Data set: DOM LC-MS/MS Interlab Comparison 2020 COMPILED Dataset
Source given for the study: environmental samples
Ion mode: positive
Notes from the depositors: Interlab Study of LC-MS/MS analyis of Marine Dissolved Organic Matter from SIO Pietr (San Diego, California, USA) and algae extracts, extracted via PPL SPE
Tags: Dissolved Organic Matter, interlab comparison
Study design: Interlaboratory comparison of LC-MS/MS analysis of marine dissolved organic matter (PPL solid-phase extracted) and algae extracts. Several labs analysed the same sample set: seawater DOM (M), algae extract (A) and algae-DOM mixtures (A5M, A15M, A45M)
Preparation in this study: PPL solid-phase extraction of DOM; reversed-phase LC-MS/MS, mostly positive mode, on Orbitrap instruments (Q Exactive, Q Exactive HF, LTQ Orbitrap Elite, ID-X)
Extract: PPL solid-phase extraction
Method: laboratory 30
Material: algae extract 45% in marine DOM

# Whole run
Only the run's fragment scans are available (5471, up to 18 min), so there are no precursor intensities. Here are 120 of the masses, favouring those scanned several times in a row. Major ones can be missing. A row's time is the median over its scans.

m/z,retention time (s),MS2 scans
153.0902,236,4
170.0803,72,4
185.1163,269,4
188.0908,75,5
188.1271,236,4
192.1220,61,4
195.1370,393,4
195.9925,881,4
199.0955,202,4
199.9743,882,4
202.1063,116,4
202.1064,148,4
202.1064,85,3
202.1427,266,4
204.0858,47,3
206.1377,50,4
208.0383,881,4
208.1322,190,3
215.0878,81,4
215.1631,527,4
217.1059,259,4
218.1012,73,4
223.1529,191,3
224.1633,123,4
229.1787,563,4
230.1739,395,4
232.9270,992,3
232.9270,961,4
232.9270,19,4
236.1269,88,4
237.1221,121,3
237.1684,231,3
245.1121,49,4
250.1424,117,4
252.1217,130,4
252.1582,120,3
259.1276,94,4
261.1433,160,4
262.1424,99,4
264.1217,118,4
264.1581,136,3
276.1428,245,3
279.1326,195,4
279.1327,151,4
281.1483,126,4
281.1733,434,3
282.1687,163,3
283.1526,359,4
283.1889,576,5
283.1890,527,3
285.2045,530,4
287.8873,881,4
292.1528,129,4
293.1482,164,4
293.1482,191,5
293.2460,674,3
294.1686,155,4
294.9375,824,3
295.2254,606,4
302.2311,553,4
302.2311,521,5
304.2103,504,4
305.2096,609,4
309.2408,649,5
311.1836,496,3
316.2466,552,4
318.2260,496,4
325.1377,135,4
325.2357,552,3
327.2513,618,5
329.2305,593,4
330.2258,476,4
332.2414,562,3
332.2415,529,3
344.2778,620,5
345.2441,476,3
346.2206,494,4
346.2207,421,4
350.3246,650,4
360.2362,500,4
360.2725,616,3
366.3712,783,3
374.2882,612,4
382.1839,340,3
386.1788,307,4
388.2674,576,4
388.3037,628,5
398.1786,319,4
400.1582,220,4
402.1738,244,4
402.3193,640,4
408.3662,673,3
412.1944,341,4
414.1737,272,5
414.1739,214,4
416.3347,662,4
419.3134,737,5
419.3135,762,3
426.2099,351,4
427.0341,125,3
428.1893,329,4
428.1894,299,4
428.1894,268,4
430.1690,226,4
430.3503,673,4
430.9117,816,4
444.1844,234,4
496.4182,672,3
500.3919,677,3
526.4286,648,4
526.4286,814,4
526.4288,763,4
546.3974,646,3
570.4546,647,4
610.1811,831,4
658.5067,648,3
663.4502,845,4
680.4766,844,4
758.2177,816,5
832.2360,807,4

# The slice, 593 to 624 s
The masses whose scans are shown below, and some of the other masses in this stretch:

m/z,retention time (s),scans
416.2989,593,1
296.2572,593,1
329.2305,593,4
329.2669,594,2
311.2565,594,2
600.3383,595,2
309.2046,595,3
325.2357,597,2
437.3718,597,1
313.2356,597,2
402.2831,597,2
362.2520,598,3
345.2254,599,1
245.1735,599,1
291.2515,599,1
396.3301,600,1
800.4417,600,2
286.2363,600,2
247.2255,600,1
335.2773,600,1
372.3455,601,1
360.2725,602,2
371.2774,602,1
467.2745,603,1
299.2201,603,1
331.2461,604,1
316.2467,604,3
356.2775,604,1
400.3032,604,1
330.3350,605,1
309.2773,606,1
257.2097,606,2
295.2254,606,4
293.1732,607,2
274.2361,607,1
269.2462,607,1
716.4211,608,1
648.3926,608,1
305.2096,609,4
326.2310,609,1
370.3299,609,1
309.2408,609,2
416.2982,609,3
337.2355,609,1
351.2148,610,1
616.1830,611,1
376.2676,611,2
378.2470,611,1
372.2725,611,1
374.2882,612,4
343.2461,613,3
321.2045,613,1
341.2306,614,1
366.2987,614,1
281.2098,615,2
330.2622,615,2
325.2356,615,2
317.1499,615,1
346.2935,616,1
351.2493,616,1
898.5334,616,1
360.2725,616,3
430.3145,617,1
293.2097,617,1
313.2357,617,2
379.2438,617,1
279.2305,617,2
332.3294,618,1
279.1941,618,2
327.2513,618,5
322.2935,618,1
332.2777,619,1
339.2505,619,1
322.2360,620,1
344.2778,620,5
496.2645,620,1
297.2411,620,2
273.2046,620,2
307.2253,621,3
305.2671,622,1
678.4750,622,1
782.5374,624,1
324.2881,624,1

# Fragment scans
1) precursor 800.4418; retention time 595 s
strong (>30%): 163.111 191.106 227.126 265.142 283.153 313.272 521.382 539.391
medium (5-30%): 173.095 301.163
A weak lead: SQDG 28:2;O3, C37H66O15S, [M+NH4]+. This scan alone may not settle the call.
Fragment ions:
  m/z 163.111 C11H15O+
  m/z 173.095 C12H13O+
  m/z 191.106 C12H15O2+
  m/z 227.126 C12H19O4+
  m/z 265.142 C15H21O4+
  m/z 283.153 C15H23O5+
  m/z 301.163 C15H25O6+
  m/z 313.272 C19H37O3+
  m/z 521.382 C31H53O6+
  m/z 539.391 C31H55O7+

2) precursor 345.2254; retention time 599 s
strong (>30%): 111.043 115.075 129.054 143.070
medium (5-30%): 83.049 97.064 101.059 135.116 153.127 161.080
Likely formula C18H32O6 ([M+H]+, ion C18H33O6+). Likely class: Fatty Acyls.
Fragment ions:
  m/z 83.049 C5H7O+
  m/z 97.064 C6H9O+
  m/z 101.059 C5H9O2+
  m/z 111.043 C6H7O2+
  m/z 115.075 C6H11O2+
  m/z 129.054 C6H9O3+
  m/z 135.116 C10H15+
  m/z 143.070 C7H11O3+
  m/z 153.127 C10H17O+
  m/z 161.080 C7H13O4+

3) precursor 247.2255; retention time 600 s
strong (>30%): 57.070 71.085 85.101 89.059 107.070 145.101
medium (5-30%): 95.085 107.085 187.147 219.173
Likely formula C14H30O3 ([M+H]+, ion C14H31O3+).
Candidates for C14H30O3 [M+H]+, with the chance of each:
  2-(2-decoxyethoxy)ethanol, CCCCCCCCCCOCCOCCO: 0.41
  none of these: 0.59
Fragment ions:
  m/z 57.070 C4H9+
  m/z 71.085 C5H11+
  m/z 85.101 C6H13+
  m/z 95.085 C7H11+
  m/z 107.070 C4H11O3+
  m/z 107.085 C8H11+

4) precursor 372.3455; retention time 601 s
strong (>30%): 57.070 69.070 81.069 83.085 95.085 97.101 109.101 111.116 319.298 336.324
The ion is C22H46NO3+.
Fragment ions:
  m/z 57.070 C4H9+
  m/z 69.070 C5H9+
  m/z 81.069 C6H9+
  m/z 83.085 C6H11+
  m/z 95.085 C7H11+
  m/z 97.101 C7H13+
  m/z 109.101 C8H13+
  m/z 111.116 C8H15+
  m/z 319.298 C22H39O+ loss of 2 H2O + NH3
  m/z 336.324 C22H42NO+ loss of 2 H2O

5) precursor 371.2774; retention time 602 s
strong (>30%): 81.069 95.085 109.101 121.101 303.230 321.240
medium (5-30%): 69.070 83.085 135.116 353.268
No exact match. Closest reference: Isomuronic acid, CC(=O)CCCCCCCCCCCCCC1OC(=O)C(C)=C1C(=O)O ([M+H]+ 367.2479), shifted by +4.0313 (+H4). Ion C21H39O5+, neutral C21H38O5. The formula is firmer than the structure.
Fragment ions:
  m/z 69.070 C5H9+
  m/z 81.069 C6H9+
  m/z 83.085 C6H11+
  m/z 95.085 C7H11+
  m/z 109.101 C8H13+
  m/z 121.101 C9H13+
  m/z 135.116 C10H15+
  m/z 303.230 C20H31O2+
  m/z 321.240 C20H33O3+

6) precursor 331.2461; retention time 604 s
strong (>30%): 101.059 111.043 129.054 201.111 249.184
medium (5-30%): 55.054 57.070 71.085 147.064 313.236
Likely formula C18H34O5 ([M+H]+, ion C18H35O5+).
Fragment ions:
  m/z 55.054 C4H7+
  m/z 57.070 C4H9+
  m/z 71.085 C5H11+
  m/z 101.059 C5H9O2+
  m/z 111.043 C6H7O2+
  m/z 129.054 C6H9O3+
  m/z 147.064 C6H11O4+
  m/z 201.111 C10H17O4+
  m/z 249.184 C16H25O2+
  m/z 313.236 C18H33O4+ loss of H2O

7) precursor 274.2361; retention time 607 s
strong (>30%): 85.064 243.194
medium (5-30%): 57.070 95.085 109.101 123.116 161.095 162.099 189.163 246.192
Likely formula C15H28O3 ([M+NH4]+, ion C15H32NO3+). Likely class: Fatty Acyls.
Fragment ions:
  m/z 57.070 C4H9+
  m/z 85.064 C5H9O+
  m/z 95.085 C7H11+
  m/z 109.101 C8H13+
  m/z 123.116 C9H15+
  m/z 189.163 C14H21+
  m/z 243.194 C14H27O3+ loss of CH5N

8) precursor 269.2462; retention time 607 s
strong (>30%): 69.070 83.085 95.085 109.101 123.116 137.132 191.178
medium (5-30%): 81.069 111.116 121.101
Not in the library, but it fragments like FA 18:1 offset by -14.0157 = -CH2. That gives C17H32O2 ([M+H]+). Most simply one CH2 fewer (demethylated form or lower homolog), position undetermined. The formula is firmer than the structure.
Fragment ions:
  m/z 69.070 C5H9+
  m/z 81.069 C6H9+
  m/z 83.085 C6H11+
  m/z 95.085 C7H11+
  m/z 109.101 C8H13+
  m/z 111.116 C8H15+
  m/z 121.101 C9H13+
  m/z 123.116 C9H15+
  m/z 137.132 C10H17+
  m/z 191.178 C14H23+

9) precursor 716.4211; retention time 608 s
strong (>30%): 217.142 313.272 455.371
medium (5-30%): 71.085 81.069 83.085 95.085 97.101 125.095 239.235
Low-mass fragments fit 125.095 C8H13O+, 97.101 C7H13+, 95.085 C7H11+, 83.085 C6H11+, 81.069 C6H9+, 71.085 C5H11+. Ranked ion formulas (unconfirmed): C36H63ClN3O9+, score 0.17.

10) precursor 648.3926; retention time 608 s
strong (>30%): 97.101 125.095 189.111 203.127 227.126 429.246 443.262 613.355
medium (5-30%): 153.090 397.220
Likely formula C32H54O12 ([M+NH4]+, ion C32H58NO12+).
Fragment ions:
  m/z 97.101 C7H13+
  m/z 125.095 C8H13O+
  m/z 153.090 C9H13O2+
  m/z 189.111 C9H17O4+
  m/z 203.127 C10H19O4+
  m/z 227.126 C12H19O4+
  m/z 397.220 C21H33O7+
  m/z 429.246 C22H37O8+
  m/z 443.262 C23H39O8+
  m/z 613.355 C32H53O11+ loss of H2O + NH3

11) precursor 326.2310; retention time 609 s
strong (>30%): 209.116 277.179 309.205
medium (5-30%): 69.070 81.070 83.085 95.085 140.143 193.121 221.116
The ion is C18H32NO4+.
Fragment ions:
  m/z 69.070 C5H9+
  m/z 81.070 C6H9+
  m/z 83.085 C6H11+
  m/z 95.085 C7H11+
  m/z 193.121 C12H17O2+
  m/z 209.116 C12H17O3+
  m/z 277.179 C17H25O3+
  m/z 309.205 C18H29O4+ loss of NH3

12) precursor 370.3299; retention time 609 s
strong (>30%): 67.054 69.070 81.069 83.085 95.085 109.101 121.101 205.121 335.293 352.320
Likely formula C22H43NO3 ([M+H]+, ion C22H44NO3+).
Fragment ions:
  m/z 67.054 C5H7+
  m/z 69.070 C5H9+
  m/z 81.069 C6H9+
  m/z 83.085 C6H11+
  m/z 95.085 C7H11+
  m/z 109.101 C8H13+
  m/z 121.101 C9H13+
  m/z 335.293 C22H39O2+ loss of H2O + NH3
  m/z 352.320 C22H42NO2+ loss of H2O

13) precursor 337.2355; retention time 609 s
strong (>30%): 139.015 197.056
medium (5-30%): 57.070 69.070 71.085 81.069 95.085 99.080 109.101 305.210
Likely formula C20H32O4 ([M+H]+, ion C20H33O4+).
Fragment ions:
  m/z 57.070 C4H9+
  m/z 69.070 C5H9+
  m/z 71.085 C5H11+
  m/z 81.069 C6H9+
  m/z 95.085 C7H11+
  m/z 99.080 C6H11O+
  m/z 109.101 C8H13+
  m/z 305.210 C19H29O3+ loss of CH4O

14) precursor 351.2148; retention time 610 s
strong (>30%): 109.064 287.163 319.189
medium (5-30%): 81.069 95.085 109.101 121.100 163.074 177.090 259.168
Likely formula C20H30O5 ([M+H]+, ion C20H31O5+).
Fragment ions:
  m/z 81.069 C6H9+
  m/z 95.085 C7H11+
  m/z 109.064 C7H9O+
  m/z 109.101 C8H13+
  m/z 121.100 C9H13+
  m/z 163.074 C10H11O2+
  m/z 177.090 C11H13O2+
  m/z 259.168 C17H23O2+ loss of C3H8O3
  m/z 287.163 C18H23O3+
  m/z 319.189 C19H27O4+ loss of CH4O

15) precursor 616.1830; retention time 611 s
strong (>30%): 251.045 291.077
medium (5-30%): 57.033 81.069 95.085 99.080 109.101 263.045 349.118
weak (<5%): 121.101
Likely formula C30H32O9P2 ([M+NH4]+, ion C30H36NO9P2+). Likely class: Organic phosphoric acids and derivatives.
Candidates for C30H32O9P2 [M+NH4]+, with the chance of each:
  CC(COP(=O)(Oc1ccccc1)Oc1ccccc1)OC(C)COP(=O)(Oc1ccccc1)Oc1ccccc1: 0.11
  O=P(OCCCOCCCOP(=O)(Oc1ccccc1)Oc1ccccc1)(Oc1ccccc1)Oc1ccccc1 (in silico): 0.08
  CC(COCC(C)OP(=O)(Oc1ccccc1)Oc1ccccc1)OP(=O)(Oc1ccccc1)Oc1ccccc1 (in silico): 0.07
  none of these: 0.74
Fragment ions:
  m/z 57.033 C3H5O+
  m/z 81.069 C6H9+
  m/z 95.085 C7H11+
  m/z 99.080 C6H11O+
  m/z 109.101 C8H13+
  m/z 121.101 C9H13+
  m/z 251.045 C12H12O4P+
  m/z 263.045 C13H12O4P+
  m/z 291.077 C15H16O4P+
  m/z 349.118 C18H22O5P+

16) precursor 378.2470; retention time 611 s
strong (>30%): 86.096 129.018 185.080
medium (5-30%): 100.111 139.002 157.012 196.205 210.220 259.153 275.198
The ion is C18H36NO7+.
Fragment ions:
  m/z 129.018 C5H5O4+
  m/z 157.012 C6H5O5+
  m/z 185.080 C9H13O4+
  m/z 196.205 C13H26N+
  m/z 210.220 C14H28N+
  m/z 259.153 C13H23O5+

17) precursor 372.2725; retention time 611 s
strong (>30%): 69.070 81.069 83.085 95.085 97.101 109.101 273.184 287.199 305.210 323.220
Likely formula C20H34O5 ([M+NH4]+, ion C20H38NO5+).
Fragment ions:
  m/z 69.070 C5H9+
  m/z 81.069 C6H9+
  m/z 83.085 C6H11+
  m/z 95.085 C7H11+
  m/z 97.101 C7H13+
  m/z 109.101 C8H13+
  m/z 273.184 C18H25O2+
  m/z 287.199 C19H27O2+
  m/z 305.210 C19H29O3+
  m/z 323.220 C19H31O4+

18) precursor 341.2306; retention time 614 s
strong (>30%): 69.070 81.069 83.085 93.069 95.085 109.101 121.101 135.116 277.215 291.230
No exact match. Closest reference: Neodihydroprotolichesterinic acid, CC1C(=O)OC(CCCCCCCCCC(C)(C)C)C1C(=O)O ([M+H]+ 327.2530), shifted by +13.9793 (+O -H2). Ion C19H33O5+, neutral C19H32O5. The link is tentative.
Fragment ions:
  m/z 69.070 C5H9+
  m/z 81.069 C6H9+
  m/z 83.085 C6H11+
  m/z 93.069 C7H9+
  m/z 95.085 C7H11+
  m/z 109.101 C8H13+
  m/z 121.101 C9H13+
  m/z 135.116 C10H15+
  m/z 277.215 C18H29O2+ loss of CH2O2 + H2O

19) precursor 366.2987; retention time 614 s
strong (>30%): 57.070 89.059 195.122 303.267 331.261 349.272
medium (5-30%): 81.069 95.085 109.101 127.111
The ion is C22H40NO3+.
Fragment ions:
  m/z 57.070 C4H9+
  m/z 81.069 C6H9+
  m/z 95.085 C7H11+
  m/z 109.101 C8H13+
  m/z 127.111 C8H15O+
  m/z 303.267 C21H35O+ loss of CH5NO2
  m/z 331.261 C22H35O2+ loss of H2O + NH3
  m/z 349.272 C22H37O3+ loss of NH3

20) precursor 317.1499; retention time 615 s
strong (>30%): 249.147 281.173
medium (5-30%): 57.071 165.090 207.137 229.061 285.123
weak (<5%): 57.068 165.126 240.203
Precursor loses HCl to 281.173. Low-mass fragments fit 165.090 C10H13O2+. Ranked ion formulas (unconfirmed): C16H26ClO4+, score 0.19.

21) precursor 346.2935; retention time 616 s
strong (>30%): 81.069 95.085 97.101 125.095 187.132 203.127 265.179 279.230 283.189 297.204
Likely formula C19H36O4 ([M+NH4]+, ion C19H40NO4+). Likely class: Fatty Acyls.
Fragment ions:
  m/z 81.069 C6H9+
  m/z 95.085 C7H11+
  m/z 97.101 C7H13+
  m/z 125.095 C8H13O+
  m/z 187.132 C10H19O3+
  m/z 203.127 C10H19O4+
  m/z 279.230 C18H31O2+

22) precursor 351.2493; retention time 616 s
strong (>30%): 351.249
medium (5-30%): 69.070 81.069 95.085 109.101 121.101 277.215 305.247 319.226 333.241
Appears at about the same time as scan 21, and the two masses fit one molecule, C19H36O4, as [M+NH4]+ there and [M+Na]+ here. So this ion is probably C19H36NaO4+.
Fragment ions:
  m/z 69.070 C5H9+
  m/z 81.069 C6H9+
  m/z 95.085 C7H11+
  m/z 109.101 C8H13+
  m/z 121.101 C9H13+
  m/z 277.215 C18H29O2+
  m/z 351.249 C19H36NaO4+ precursor

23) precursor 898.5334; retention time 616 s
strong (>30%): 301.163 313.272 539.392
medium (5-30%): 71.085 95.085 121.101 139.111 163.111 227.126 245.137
Likely formula C43H76O18 ([M+NH4]+, ion C43H80NO18+).
Fragment ions:
  m/z 71.085 C5H11+
  m/z 95.085 C7H11+
  m/z 121.101 C9H13+
  m/z 139.111 C9H15O+
  m/z 163.111 C11H15O+
  m/z 227.126 C12H19O4+
  m/z 245.137 C12H21O5+
  m/z 301.163 C15H25O6+
  m/z 313.272 C19H37O3+
  m/z 539.392 C31H55O7+

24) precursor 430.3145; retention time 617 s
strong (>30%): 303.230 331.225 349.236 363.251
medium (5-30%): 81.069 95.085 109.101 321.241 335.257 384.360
Likely formula C23H40O6 ([M+NH4]+, ion C23H44NO6+).
Fragment ions:
  m/z 81.069 C6H9+
  m/z 95.085 C7H11+
  m/z 109.101 C8H13+
  m/z 303.230 C20H31O2+
  m/z 321.241 C20H33O3+
  m/z 331.225 C21H31O3+
  m/z 335.257 C21H35O3+
  m/z 349.236 C21H33O4+
  m/z 363.251 C22H35O4+

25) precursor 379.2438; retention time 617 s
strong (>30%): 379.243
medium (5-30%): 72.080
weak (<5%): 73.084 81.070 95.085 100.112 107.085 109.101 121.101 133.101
Best ion formula, uncertain: C20H36NaO5+. This ion alone may not settle the call.
Fragment ions:
  m/z 81.070 C6H9+
  m/z 95.085 C7H11+
  m/z 107.085 C8H11+
  m/z 109.101 C8H13+
  m/z 121.101 C9H13+
  m/z 133.101 C10H13+
  m/z 379.243 C20H36NaO5+ precursor

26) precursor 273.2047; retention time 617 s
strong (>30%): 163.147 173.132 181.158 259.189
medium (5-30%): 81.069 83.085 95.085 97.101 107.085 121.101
Likely formula C15H28O4 ([M+H]+, ion C15H29O4+). Likely class: Fatty Acyls.
Candidates for C15H28O4 [M+H]+, with the chance of each:
  Dimethyl brassylate, COC(=O)CCCCCCCCCCCC(=O)OC: 0.15
  none of these: 0.85
Fragment ions:
  m/z 81.069 C6H9+
  m/z 83.085 C6H11+
  m/z 95.085 C7H11+
  m/z 97.101 C7H13+
  m/z 107.085 C8H11+
  m/z 121.101 C9H13+
  m/z 163.147 C12H19+
  m/z 173.132 C13H17+
  m/z 181.158 C12H21O+ loss of C3H8O3
  m/z 259.189 C14H27O4+ loss of CH2

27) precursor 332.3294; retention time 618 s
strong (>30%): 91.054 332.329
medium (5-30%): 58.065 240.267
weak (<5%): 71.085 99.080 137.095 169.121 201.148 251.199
Likely Benzyl-dimethyl-tetradecylammonium, CCCCCCCCCCCCCC[N+](C)(C)Cc1ccccc1 or a close isomer (C23H42N, [M]+). Likely class: Benzene and substituted derivatives.
Fragment ions:
  m/z 58.065 C3H8N+
  m/z 71.085 C5H11+
  m/z 91.054 C7H7+
  m/z 240.267 C16H34N+ loss of C7H8
  m/z 332.329 C23H42N+ precursor

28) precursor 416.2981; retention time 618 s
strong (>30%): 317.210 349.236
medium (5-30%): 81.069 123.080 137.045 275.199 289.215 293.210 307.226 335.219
Likely formula C22H38O6 ([M+NH4]+, ion C22H42NO6+).
Fragment ions:
  m/z 81.069 C6H9+
  m/z 123.080 C8H11O+
  m/z 289.215 C19H29O2+
  m/z 307.226 C19H31O3+
  m/z 317.210 C20H29O3+
  m/z 335.219 C20H31O4+
  m/z 349.236 C21H33O4+

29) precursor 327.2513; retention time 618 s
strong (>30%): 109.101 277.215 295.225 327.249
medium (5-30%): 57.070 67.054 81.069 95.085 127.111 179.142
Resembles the [M+H-H2O]+ spectrum of FA 18:1;O methyl ester (m/z 295.2632); the precursor differs by +O2. Ion formula C19H35O4+. The scaffold is a hypothesis.
Fragment ions:
  m/z 57.070 C4H9+
  m/z 67.054 C5H7+
  m/z 81.069 C6H9+
  m/z 95.085 C7H11+
  m/z 109.101 C8H13+
  m/z 179.142 C12H19O+
  m/z 277.215 C18H29O2+
  m/z 295.225 C18H31O3+ loss of CH4O
  m/z 327.249 C19H35O4+ precursor

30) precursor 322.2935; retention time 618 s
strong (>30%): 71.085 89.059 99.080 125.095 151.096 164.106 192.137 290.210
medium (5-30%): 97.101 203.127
Likely formula C17H36O4 ([M+NH4]+, ion C17H40NO4+).
Fragment ions:
  m/z 71.085 C5H11+
  m/z 97.101 C7H13+
  m/z 99.080 C6H11O+
  m/z 125.095 C8H13O+
  m/z 151.096 C6H15O4+

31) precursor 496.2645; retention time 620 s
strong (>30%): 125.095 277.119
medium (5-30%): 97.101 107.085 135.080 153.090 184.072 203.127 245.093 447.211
Likely formula C23H39ClO8 ([M+NH4]+, ion C23H43ClNO8+). Likely class: Carboxylic acids and derivatives.
Fragment ions:
  m/z 97.101 C7H13+
  m/z 107.085 C8H11+
  m/z 125.095 C8H13O+
  m/z 135.080 C9H11O+
  m/z 153.090 C9H13O2+
  m/z 203.127 C10H19O4+
  m/z 245.093 C12H18ClO3+
  m/z 277.119 C13H22ClO4+
  m/z 447.211 C22H36ClO7+

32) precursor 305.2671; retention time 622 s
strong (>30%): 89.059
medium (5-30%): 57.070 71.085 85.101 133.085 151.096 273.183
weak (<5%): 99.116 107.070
Comes out with scan 30, and together they fit one molecule, C17H36O4, as [M+NH4]+ there and [M+H]+ here. Likely 2-[2-(2-undecoxyethoxy)ethoxy]ethanol, CCCCCCCCCCCOCCOCCOCCO or a close isomer (C17H36O4, [M+H]+). Likely class: Organooxygen compounds.
Fragment ions:
  m/z 57.070 C4H9+
  m/z 71.085 C5H11+
  m/z 85.101 C6H13+
  m/z 107.070 C4H11O3+
  m/z 151.096 C6H15O4+

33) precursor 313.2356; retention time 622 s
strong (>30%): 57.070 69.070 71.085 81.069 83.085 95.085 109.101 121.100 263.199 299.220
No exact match. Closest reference: MG 16:1 ([M+H]+ 329.2686), shifted by -16.0313 (-CH4). So [M+H]+ of C18H32O4. Treat the relationship as a lead only.
Fragment ions:
  m/z 57.070 C4H9+
  m/z 69.070 C5H9+
  m/z 71.085 C5H11+
  m/z 81.069 C6H9+
  m/z 83.085 C6H11+
  m/z 95.085 C7H11+
  m/z 109.101 C8H13+
  m/z 121.100 C9H13+

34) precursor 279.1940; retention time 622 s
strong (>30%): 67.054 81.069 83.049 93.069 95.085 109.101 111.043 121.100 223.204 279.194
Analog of FA 18:4; mass difference +1.9793, +O -CH2. So [M+H]+ of C17H26O3. The formula is firmer than the structure.
Fragment ions:
  m/z 67.054 C5H7+
  m/z 81.069 C6H9+
  m/z 83.049 C5H7O+
  m/z 93.069 C7H9+
  m/z 95.085 C7H11+
  m/z 109.101 C8H13+
  m/z 111.043 C6H7O2+
  m/z 121.100 C9H13+
  m/z 279.194 C17H27O3+ precursor

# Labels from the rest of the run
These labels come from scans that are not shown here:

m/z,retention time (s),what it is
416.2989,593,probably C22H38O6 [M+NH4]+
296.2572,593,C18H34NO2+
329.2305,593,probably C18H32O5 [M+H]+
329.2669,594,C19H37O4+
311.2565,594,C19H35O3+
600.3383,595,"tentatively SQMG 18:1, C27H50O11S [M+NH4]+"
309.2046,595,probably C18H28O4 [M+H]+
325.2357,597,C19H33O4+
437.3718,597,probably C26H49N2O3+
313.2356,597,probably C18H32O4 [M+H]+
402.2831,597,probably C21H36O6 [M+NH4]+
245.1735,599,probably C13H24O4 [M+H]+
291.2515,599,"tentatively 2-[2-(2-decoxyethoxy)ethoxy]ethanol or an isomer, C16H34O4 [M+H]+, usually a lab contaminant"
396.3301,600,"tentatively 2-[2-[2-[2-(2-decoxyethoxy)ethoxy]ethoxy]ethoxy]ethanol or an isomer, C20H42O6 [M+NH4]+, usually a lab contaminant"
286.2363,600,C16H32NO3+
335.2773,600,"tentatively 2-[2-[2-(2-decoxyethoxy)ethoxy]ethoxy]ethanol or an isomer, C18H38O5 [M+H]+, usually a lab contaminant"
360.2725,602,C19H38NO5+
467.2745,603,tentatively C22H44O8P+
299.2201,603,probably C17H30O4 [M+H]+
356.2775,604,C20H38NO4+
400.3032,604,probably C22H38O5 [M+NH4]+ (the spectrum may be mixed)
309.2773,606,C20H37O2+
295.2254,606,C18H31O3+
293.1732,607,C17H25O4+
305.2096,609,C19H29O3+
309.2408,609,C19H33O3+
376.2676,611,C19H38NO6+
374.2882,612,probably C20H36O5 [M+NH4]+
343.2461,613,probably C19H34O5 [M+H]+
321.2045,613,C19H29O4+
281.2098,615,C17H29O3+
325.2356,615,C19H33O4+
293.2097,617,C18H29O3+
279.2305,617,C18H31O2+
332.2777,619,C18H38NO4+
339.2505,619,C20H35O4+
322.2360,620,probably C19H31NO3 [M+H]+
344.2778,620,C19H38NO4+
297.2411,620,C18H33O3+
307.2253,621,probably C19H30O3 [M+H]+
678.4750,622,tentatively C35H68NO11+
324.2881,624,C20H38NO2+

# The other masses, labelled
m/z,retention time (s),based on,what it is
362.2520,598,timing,probably [M+NH4]+ of the molecule that gives 345.2254 (C18H32O6)
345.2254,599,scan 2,probably C18H32O6 [M+H]+
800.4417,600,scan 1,"tentatively SQDG 28:2;O3, C37H66O15S [M+NH4]+"
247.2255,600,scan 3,probably C14H30O3 [M+H]+
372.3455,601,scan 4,C22H46NO3+
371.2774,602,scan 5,probably C21H38O5 [M+H]+
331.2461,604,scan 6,probably C18H34O5 [M+H]+
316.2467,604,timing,probably [M+NH4]+ of the molecule that gives 299.2201 (C17H30O4)
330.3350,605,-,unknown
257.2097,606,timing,probably [M+H]+ of the molecule that gives 274.2361 (C15H28O3)
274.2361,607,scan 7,probably C15H28O3 [M+NH4]+
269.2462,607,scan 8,probably C17H32O2 [M+H]+
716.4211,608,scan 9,unknown
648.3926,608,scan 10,probably C32H54O12 [M+NH4]+
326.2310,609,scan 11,C18H32NO4+
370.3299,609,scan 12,probably C22H43NO3 [M+H]+
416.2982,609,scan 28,probably C22H38O6 [M+NH4]+
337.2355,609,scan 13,probably C20H32O4 [M+H]+
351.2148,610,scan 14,probably C20H30O5 [M+H]+
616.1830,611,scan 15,probably C30H32O9P2 [M+NH4]+
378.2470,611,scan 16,C18H36NO7+
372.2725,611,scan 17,probably C20H34O5 [M+NH4]+
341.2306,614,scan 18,probably C19H32O5 [M+H]+
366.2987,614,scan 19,C22H40NO3+
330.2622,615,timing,probably [M+NH4]+ of the molecule that gives 313.2357 (C18H32O4)
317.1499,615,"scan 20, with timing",probably [M+K]+ of the molecule that gives 279.1941 (C17H26O3)
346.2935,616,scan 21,probably C19H36O4 [M+NH4]+
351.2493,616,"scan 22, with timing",probably [M+Na]+ of the molecule that gives 346.2935 (C19H36O4)
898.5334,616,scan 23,probably C43H76O18 [M+NH4]+
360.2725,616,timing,probably [M+NH4]+ of the molecule that gives 343.2461 (C19H34O5)
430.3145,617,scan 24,probably C23H40O6 [M+NH4]+
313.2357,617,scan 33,probably C18H32O4 [M+H]+
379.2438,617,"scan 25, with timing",probably [M+Na]+ of the molecule that gives 374.2882 (C20H36O5)
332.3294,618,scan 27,"likely Benzyl-dimethyl-tetradecylammonium or an isomer, C23H42N [M]+, usually a lab contaminant"
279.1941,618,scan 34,probably C17H26O3 [M+H]+
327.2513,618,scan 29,C19H35O4+
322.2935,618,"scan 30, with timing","probably [M+NH4]+ of the molecule that gives 305.2671 (likely 2-[2-(2-undecoxyethoxy)ethoxy]ethanol or an isomer), usually a lab contaminant"
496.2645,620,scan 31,probably C23H39ClO8 [M+NH4]+
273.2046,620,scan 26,probably C15H28O4 [M+H]+
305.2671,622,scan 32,"likely 2-[2-(2-undecoxyethoxy)ethoxy]ethanol or an isomer, C17H36O4 [M+H]+, usually a lab contaminant"
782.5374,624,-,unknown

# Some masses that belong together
- At 599 s, 2 masses probably come from one molecule, C18H32O6: 345.2254 [M+H]+ and 362.2520 [M+NH4]+.
- At 603 s, 2 masses probably come from one molecule, C17H30O4: 299.2201 [M+H]+ and 316.2467 [M+NH4]+.
- At 607 s, 2 masses probably come from one molecule, C15H28O3: 274.2361 [M+NH4]+ and 257.2097 [M+H]+.
- At 612 s, 2 masses probably come from one molecule, C20H36O5: 374.2882 [M+NH4]+ and 379.2438 [M+Na]+.
- At 613 s, 2 masses probably come from one molecule, C19H34O5: 343.2461 [M+H]+ and 360.2725 [M+NH4]+.
- At 616 s, 2 masses probably come from one molecule, C19H36O4: 346.2935 [M+NH4]+ and 351.2493 [M+Na]+.
- At 617 s, 2 masses probably come from one molecule, C18H32O4: 313.2357 [M+H]+ and 330.2622 [M+NH4]+.
- At 618 s, 2 masses probably come from one molecule, C17H26O3: 279.1941 [M+H]+ and 317.1499 [M+K]+.
- At 622 s, 2 masses probably come from one molecule, likely 2-[2-(2-undecoxyethoxy)ethoxy]ethanol or an isomer (C17H36O4), usually a lab contaminant: 305.2671 [M+H]+ and 322.2935 [M+NH4]+.